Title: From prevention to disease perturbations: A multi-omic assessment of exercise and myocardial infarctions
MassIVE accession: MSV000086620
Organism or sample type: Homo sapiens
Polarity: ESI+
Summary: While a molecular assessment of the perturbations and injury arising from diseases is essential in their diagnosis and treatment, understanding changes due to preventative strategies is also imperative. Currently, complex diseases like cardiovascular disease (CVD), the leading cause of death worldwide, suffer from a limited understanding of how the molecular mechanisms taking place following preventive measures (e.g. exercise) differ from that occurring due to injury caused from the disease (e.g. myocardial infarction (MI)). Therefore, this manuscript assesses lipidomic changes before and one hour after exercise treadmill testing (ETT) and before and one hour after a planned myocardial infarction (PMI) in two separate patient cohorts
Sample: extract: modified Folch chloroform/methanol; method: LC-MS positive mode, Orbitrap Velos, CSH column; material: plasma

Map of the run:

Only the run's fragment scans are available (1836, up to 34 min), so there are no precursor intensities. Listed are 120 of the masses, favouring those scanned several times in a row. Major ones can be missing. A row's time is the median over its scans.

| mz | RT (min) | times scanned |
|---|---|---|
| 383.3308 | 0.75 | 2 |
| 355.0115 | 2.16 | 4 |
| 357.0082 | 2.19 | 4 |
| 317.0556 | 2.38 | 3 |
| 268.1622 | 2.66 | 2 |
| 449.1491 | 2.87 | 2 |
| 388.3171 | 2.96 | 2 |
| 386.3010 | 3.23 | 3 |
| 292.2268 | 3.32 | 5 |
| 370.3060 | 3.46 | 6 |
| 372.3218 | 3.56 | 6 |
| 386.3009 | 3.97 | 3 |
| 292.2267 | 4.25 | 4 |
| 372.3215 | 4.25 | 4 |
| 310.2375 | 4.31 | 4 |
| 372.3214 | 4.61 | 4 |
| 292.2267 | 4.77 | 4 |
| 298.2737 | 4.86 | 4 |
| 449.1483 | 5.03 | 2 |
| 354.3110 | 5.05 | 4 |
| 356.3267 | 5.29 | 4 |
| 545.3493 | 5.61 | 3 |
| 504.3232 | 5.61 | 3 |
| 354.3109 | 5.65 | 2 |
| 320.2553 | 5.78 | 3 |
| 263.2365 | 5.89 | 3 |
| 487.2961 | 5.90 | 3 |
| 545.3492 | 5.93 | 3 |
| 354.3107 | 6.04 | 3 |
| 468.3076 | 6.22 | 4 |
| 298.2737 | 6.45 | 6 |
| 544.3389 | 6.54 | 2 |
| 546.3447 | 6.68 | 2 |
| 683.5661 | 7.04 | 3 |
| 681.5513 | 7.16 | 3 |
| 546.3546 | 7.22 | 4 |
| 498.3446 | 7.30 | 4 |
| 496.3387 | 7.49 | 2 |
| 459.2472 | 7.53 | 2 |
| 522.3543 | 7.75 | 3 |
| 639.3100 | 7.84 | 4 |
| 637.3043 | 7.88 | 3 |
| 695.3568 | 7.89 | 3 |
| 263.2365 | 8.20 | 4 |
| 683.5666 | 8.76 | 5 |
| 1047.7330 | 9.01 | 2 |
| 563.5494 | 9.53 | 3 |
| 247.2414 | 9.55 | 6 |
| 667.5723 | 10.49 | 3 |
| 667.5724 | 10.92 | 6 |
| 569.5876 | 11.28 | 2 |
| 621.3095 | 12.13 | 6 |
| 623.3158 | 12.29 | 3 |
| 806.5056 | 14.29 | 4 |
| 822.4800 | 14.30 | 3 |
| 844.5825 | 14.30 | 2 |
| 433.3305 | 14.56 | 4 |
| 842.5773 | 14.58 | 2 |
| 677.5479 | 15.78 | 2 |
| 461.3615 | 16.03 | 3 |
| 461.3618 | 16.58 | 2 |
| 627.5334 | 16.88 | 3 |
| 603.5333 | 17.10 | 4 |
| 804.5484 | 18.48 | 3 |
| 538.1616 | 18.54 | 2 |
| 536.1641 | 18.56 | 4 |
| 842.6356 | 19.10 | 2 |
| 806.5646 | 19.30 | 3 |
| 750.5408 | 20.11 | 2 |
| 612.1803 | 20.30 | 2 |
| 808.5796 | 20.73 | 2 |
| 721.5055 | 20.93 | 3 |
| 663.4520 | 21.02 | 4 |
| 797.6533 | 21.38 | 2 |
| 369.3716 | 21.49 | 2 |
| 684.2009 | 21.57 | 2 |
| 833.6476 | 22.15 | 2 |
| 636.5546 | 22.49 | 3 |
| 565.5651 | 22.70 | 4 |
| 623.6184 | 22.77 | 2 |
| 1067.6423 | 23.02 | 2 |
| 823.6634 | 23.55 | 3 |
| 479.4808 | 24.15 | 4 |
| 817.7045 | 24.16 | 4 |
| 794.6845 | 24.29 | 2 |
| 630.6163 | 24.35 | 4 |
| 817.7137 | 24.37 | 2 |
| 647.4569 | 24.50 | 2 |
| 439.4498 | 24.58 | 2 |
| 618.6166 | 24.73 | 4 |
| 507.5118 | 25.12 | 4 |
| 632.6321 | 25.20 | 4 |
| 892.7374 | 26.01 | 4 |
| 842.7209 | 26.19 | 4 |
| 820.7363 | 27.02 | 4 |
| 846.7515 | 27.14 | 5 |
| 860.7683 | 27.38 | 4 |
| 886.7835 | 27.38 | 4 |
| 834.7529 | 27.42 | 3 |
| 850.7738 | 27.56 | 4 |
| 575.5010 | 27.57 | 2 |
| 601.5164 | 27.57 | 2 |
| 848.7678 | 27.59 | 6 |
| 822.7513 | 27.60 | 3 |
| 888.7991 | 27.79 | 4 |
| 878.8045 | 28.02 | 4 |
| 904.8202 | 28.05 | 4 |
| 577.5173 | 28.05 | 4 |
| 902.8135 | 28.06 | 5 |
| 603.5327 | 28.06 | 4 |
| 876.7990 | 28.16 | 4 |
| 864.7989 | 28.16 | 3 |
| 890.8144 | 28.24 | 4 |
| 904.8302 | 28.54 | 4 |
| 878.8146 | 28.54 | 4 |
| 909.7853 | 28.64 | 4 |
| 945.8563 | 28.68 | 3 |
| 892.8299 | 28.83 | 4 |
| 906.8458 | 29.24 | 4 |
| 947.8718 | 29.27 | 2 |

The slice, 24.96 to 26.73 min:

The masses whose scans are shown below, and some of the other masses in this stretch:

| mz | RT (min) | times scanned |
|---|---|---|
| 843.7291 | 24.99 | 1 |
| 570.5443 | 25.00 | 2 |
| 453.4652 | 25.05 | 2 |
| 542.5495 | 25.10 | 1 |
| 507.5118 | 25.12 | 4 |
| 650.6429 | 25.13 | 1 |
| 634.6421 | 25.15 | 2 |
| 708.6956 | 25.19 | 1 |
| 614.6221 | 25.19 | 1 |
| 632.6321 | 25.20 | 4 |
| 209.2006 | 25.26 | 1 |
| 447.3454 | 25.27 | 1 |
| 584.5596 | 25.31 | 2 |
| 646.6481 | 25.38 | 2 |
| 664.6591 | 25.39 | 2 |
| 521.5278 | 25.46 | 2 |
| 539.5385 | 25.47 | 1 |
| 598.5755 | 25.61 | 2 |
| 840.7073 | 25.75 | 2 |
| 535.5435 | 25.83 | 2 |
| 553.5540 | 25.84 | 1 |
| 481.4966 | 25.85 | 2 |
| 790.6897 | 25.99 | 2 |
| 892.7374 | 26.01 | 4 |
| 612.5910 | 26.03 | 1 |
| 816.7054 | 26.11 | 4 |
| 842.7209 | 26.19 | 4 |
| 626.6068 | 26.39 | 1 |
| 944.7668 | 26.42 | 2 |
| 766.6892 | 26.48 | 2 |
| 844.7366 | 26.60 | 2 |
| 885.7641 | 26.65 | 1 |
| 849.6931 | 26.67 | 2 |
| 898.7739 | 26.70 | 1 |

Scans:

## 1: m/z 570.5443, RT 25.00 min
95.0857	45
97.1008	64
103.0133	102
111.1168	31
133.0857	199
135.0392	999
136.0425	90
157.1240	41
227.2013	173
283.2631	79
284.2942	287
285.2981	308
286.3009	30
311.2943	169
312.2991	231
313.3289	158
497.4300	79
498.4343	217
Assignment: Assigned product ions: 311.2943 C20H39O2+, 284.2942 C18H38NO+, 283.2631 C18H35O2+, 227.2013 C14H27O2+. Ion formula probably C35H72NO4+.

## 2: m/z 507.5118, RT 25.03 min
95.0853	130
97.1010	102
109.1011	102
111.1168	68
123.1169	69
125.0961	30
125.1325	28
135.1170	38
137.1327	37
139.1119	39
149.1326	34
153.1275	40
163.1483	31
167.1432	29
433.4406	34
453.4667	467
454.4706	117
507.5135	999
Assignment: Assigned product ions: 453.4667 C30H61O2+, 97.1010 C7H13+, 95.0853 C7H11+. Ion formula probably C34H67O2+.

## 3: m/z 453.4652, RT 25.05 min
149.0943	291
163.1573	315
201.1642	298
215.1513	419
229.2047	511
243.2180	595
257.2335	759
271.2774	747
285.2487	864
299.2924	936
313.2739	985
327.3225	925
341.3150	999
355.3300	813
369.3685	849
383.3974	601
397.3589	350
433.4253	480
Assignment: Ion formula probably C30H61O2+. Some main peaks are unassigned, so the spectrum may be mixed.

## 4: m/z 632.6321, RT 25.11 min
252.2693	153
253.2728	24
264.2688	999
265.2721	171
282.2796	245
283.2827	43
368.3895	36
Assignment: Fragments: 282.2796 C18H36NO+, 264.2688 C18H34N+, 252.2693 C17H34N+. Fragments are those of a ceramide. Mass fits Cer 18:1;O2/24:0, C42H83NO3, as [M+H-H2O]+.

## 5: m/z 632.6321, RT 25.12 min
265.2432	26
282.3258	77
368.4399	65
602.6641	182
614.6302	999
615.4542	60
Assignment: Ion formula C42H82NO2+; adduct and structure open. A better scan would help confirm this.

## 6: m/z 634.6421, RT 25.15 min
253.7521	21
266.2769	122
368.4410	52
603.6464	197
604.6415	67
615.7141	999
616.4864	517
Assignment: Reads as inorganic or metal-containing ion.

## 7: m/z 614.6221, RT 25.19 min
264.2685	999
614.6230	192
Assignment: Likely the lipid Cer 42:1;O2 (C42H83NO3, [M+H-2H2O]+).

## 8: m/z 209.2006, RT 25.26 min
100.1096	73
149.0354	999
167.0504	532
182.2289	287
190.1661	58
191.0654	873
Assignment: Ion formula C13H25N2+; adduct and structure open. A better scan would help confirm this. Some main peaks are unassigned, so the spectrum may be mixed.

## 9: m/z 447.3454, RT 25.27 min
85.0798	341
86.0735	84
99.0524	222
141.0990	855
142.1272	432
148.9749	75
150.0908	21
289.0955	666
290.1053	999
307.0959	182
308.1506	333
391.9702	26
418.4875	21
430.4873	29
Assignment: Ion formula probably C28H47O4+. A better scan would help confirm this. Some main peaks are unassigned, so the spectrum may be mixed.

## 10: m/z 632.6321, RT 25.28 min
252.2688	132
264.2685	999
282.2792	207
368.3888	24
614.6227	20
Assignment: Fragment formulas: 282.2792 C18H36NO+, 264.2685 C18H34N+, 252.2688 C17H34N+. Lipid: Cer 18:1;O2/24:0 (C42H83NO3, [M+H-H2O]+).

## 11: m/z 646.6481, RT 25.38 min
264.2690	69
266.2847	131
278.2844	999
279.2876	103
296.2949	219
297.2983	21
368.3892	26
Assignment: Fragments: 296.2949 C19H38NO+, 278.2844 C19H36N+, 266.2847 C18H36N+. Ion formula C43H84NO2+; adduct and structure open.

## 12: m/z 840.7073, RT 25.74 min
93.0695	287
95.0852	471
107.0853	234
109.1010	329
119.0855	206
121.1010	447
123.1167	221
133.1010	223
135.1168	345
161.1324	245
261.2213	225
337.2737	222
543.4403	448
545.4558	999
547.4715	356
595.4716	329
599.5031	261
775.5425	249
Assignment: Fragments: 545.4558 C35H61O4+, 95.0852 C7H11+. triacylglycerol; TG 50:6; C53H90O6; [M+NH4]+. Only the total of carbons and double bonds is known.

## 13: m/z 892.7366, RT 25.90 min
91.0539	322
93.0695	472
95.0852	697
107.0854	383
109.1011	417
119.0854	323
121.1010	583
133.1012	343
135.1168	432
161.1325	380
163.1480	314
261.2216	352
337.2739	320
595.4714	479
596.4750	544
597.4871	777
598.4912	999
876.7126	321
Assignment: Fragments: 597.4871 C39H65O4+, 121.1010 C9H13+, 95.0852 C7H11+. [M+NH4]+ of TG 54:8, C57H94O6 (rule-based lipid annotation).

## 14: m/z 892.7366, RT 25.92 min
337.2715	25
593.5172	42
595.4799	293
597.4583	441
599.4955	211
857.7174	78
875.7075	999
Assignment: Ion formula probably C57H98NO6+. A better scan would help confirm this.

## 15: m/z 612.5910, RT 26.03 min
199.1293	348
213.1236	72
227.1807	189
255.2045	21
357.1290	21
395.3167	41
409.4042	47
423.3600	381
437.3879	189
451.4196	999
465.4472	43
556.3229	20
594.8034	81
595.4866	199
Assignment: Ion formula probably C38H78NO4+. Some main peaks are unassigned, so the spectrum may be mixed.

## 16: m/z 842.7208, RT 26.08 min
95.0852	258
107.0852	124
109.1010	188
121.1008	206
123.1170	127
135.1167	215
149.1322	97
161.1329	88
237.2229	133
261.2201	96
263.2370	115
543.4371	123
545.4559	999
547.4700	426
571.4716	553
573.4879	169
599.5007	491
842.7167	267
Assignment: Assigned ions: 571.4716 C37H63O4+, 547.4700 C35H63O4+, 545.4559 C35H61O4+, 95.0852 C7H11+. [M+NH4]+ of TG 50:5, C53H92O6 (rule-based lipid annotation).

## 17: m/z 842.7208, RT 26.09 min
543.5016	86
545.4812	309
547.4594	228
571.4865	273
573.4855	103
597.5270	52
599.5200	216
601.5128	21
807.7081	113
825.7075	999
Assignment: Ion formula probably C53H96NO6+. Some main peaks are unassigned, so the spectrum may be mixed.

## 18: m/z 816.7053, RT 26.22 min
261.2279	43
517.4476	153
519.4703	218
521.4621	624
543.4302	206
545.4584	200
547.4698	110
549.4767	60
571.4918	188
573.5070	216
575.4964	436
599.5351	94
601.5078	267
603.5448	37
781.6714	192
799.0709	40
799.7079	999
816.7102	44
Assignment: Assigned ions: 781.6714 C51H89O5+, 573.5070 C34H69O6+, 571.4918 C34H67O6+, 547.4698 C35H63O4+, 545.4584 C35H61O4+, 517.4476 C30H61O6+. Ion formula C51H94NO6+; adduct and structure open. Class: Glycerolipids.

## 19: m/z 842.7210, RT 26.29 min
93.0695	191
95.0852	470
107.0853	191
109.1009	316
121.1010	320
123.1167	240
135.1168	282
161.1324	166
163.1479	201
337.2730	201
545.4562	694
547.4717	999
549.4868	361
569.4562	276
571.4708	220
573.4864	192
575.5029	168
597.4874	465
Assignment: Assigned ions: 597.4874 C39H65O4+, 547.4717 C35H63O4+, 545.4562 C35H61O4+, 95.0852 C7H11+. Level 3: TG 50:5 | C53H92O6 | [M+NH4]+.

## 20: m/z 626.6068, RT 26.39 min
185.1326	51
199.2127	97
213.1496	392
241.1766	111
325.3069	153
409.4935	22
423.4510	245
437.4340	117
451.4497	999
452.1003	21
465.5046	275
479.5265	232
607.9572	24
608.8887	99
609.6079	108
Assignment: Peaks explained: 465.5046 C32H65O+, 451.4497 C30H59O2+, 437.4340 C29H57O2+, 185.1326 C14H17+. Ion formula C39H80NO4+; adduct and structure open.

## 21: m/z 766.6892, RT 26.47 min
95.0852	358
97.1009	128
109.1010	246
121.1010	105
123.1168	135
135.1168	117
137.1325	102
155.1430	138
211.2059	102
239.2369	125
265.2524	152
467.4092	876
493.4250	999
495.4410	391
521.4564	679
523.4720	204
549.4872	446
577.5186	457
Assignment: Fragments: 493.4250 C31H57O4+, 467.4092 C29H55O4+. Lipid: TG 44:1 (C47H88O6, [M+NH4]+).

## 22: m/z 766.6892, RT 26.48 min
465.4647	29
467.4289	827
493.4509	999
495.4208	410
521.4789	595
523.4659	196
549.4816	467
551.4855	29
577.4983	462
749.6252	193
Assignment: Ion formula C47H92NO6+; adduct and structure open.

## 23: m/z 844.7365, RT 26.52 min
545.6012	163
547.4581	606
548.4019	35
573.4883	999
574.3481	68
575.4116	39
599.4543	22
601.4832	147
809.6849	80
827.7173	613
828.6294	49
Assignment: Assigned ions: 601.4832 C38H65O5+, 573.4883 C37H65O4+, 545.6012 C39H77+. Ion formula C53H98NO6+; adduct and structure open. Class: Glycerolipids.

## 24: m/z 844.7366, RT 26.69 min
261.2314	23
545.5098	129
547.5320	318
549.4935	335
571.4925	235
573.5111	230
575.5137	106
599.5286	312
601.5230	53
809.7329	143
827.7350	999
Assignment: Ion formula C53H98NO6+; adduct and structure open. A better scan would help confirm this.

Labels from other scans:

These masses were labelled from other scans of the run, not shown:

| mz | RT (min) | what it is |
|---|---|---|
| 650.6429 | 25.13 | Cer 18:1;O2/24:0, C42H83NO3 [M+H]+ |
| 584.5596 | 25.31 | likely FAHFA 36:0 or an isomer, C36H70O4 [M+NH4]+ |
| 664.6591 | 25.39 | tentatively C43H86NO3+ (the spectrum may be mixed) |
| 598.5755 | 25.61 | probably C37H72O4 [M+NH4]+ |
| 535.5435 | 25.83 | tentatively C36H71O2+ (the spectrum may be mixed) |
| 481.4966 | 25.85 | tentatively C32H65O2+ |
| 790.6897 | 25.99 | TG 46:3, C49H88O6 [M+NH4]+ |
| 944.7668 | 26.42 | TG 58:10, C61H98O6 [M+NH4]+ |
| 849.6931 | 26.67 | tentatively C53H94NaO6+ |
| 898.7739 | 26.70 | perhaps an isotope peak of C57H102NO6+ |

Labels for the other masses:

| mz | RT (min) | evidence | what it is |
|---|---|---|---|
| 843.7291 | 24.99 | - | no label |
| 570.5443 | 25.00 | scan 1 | tentatively C35H72NO4+ |
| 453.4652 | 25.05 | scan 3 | tentatively C30H61O2+ (the spectrum may be mixed) |
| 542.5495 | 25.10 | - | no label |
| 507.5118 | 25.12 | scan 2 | tentatively C34H67O2+ |
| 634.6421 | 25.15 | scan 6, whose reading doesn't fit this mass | no label |
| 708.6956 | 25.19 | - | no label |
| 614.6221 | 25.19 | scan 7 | likely Cer 42:1;O2, C42H83NO3 [M+H-2H2O]+ |
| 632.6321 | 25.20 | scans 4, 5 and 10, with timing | probably [M+H-H2O]+ of the molecule that gives 650.6429 (Cer 18:1;O2/24:0) |
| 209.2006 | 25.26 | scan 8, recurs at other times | probably C13H25N2+ (the spectrum may be mixed) (perhaps background, or a peak's tail) |
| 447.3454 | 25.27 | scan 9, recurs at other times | tentatively C28H47O4+ (the spectrum may be mixed) (perhaps background, or a peak's tail) |
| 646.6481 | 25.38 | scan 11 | C43H84NO2+ |
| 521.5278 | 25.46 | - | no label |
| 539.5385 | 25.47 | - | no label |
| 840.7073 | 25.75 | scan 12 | TG 50:6, C53H90O6 [M+NH4]+ |
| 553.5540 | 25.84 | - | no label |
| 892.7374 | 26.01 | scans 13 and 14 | TG 54:8, C57H94O6 [M+NH4]+ |
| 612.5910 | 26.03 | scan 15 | tentatively C38H78NO4+ (the spectrum may be mixed) |
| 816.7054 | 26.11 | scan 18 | C51H94NO6+ |
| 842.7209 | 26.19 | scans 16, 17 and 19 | TG 50:5, C53H92O6 [M+NH4]+ |
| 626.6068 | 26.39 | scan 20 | C39H80NO4+ |
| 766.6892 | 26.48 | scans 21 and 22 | TG 44:1, C47H88O6 [M+NH4]+ |
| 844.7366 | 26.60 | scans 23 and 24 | C53H98NO6+ |
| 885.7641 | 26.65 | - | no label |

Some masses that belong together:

- At 25.13 min, 2 masses probably come from one molecule, Cer 18:1;O2/24:0 (C42H83NO3): 650.6429 [M+H]+ and 632.6321 [M+H-H2O]+.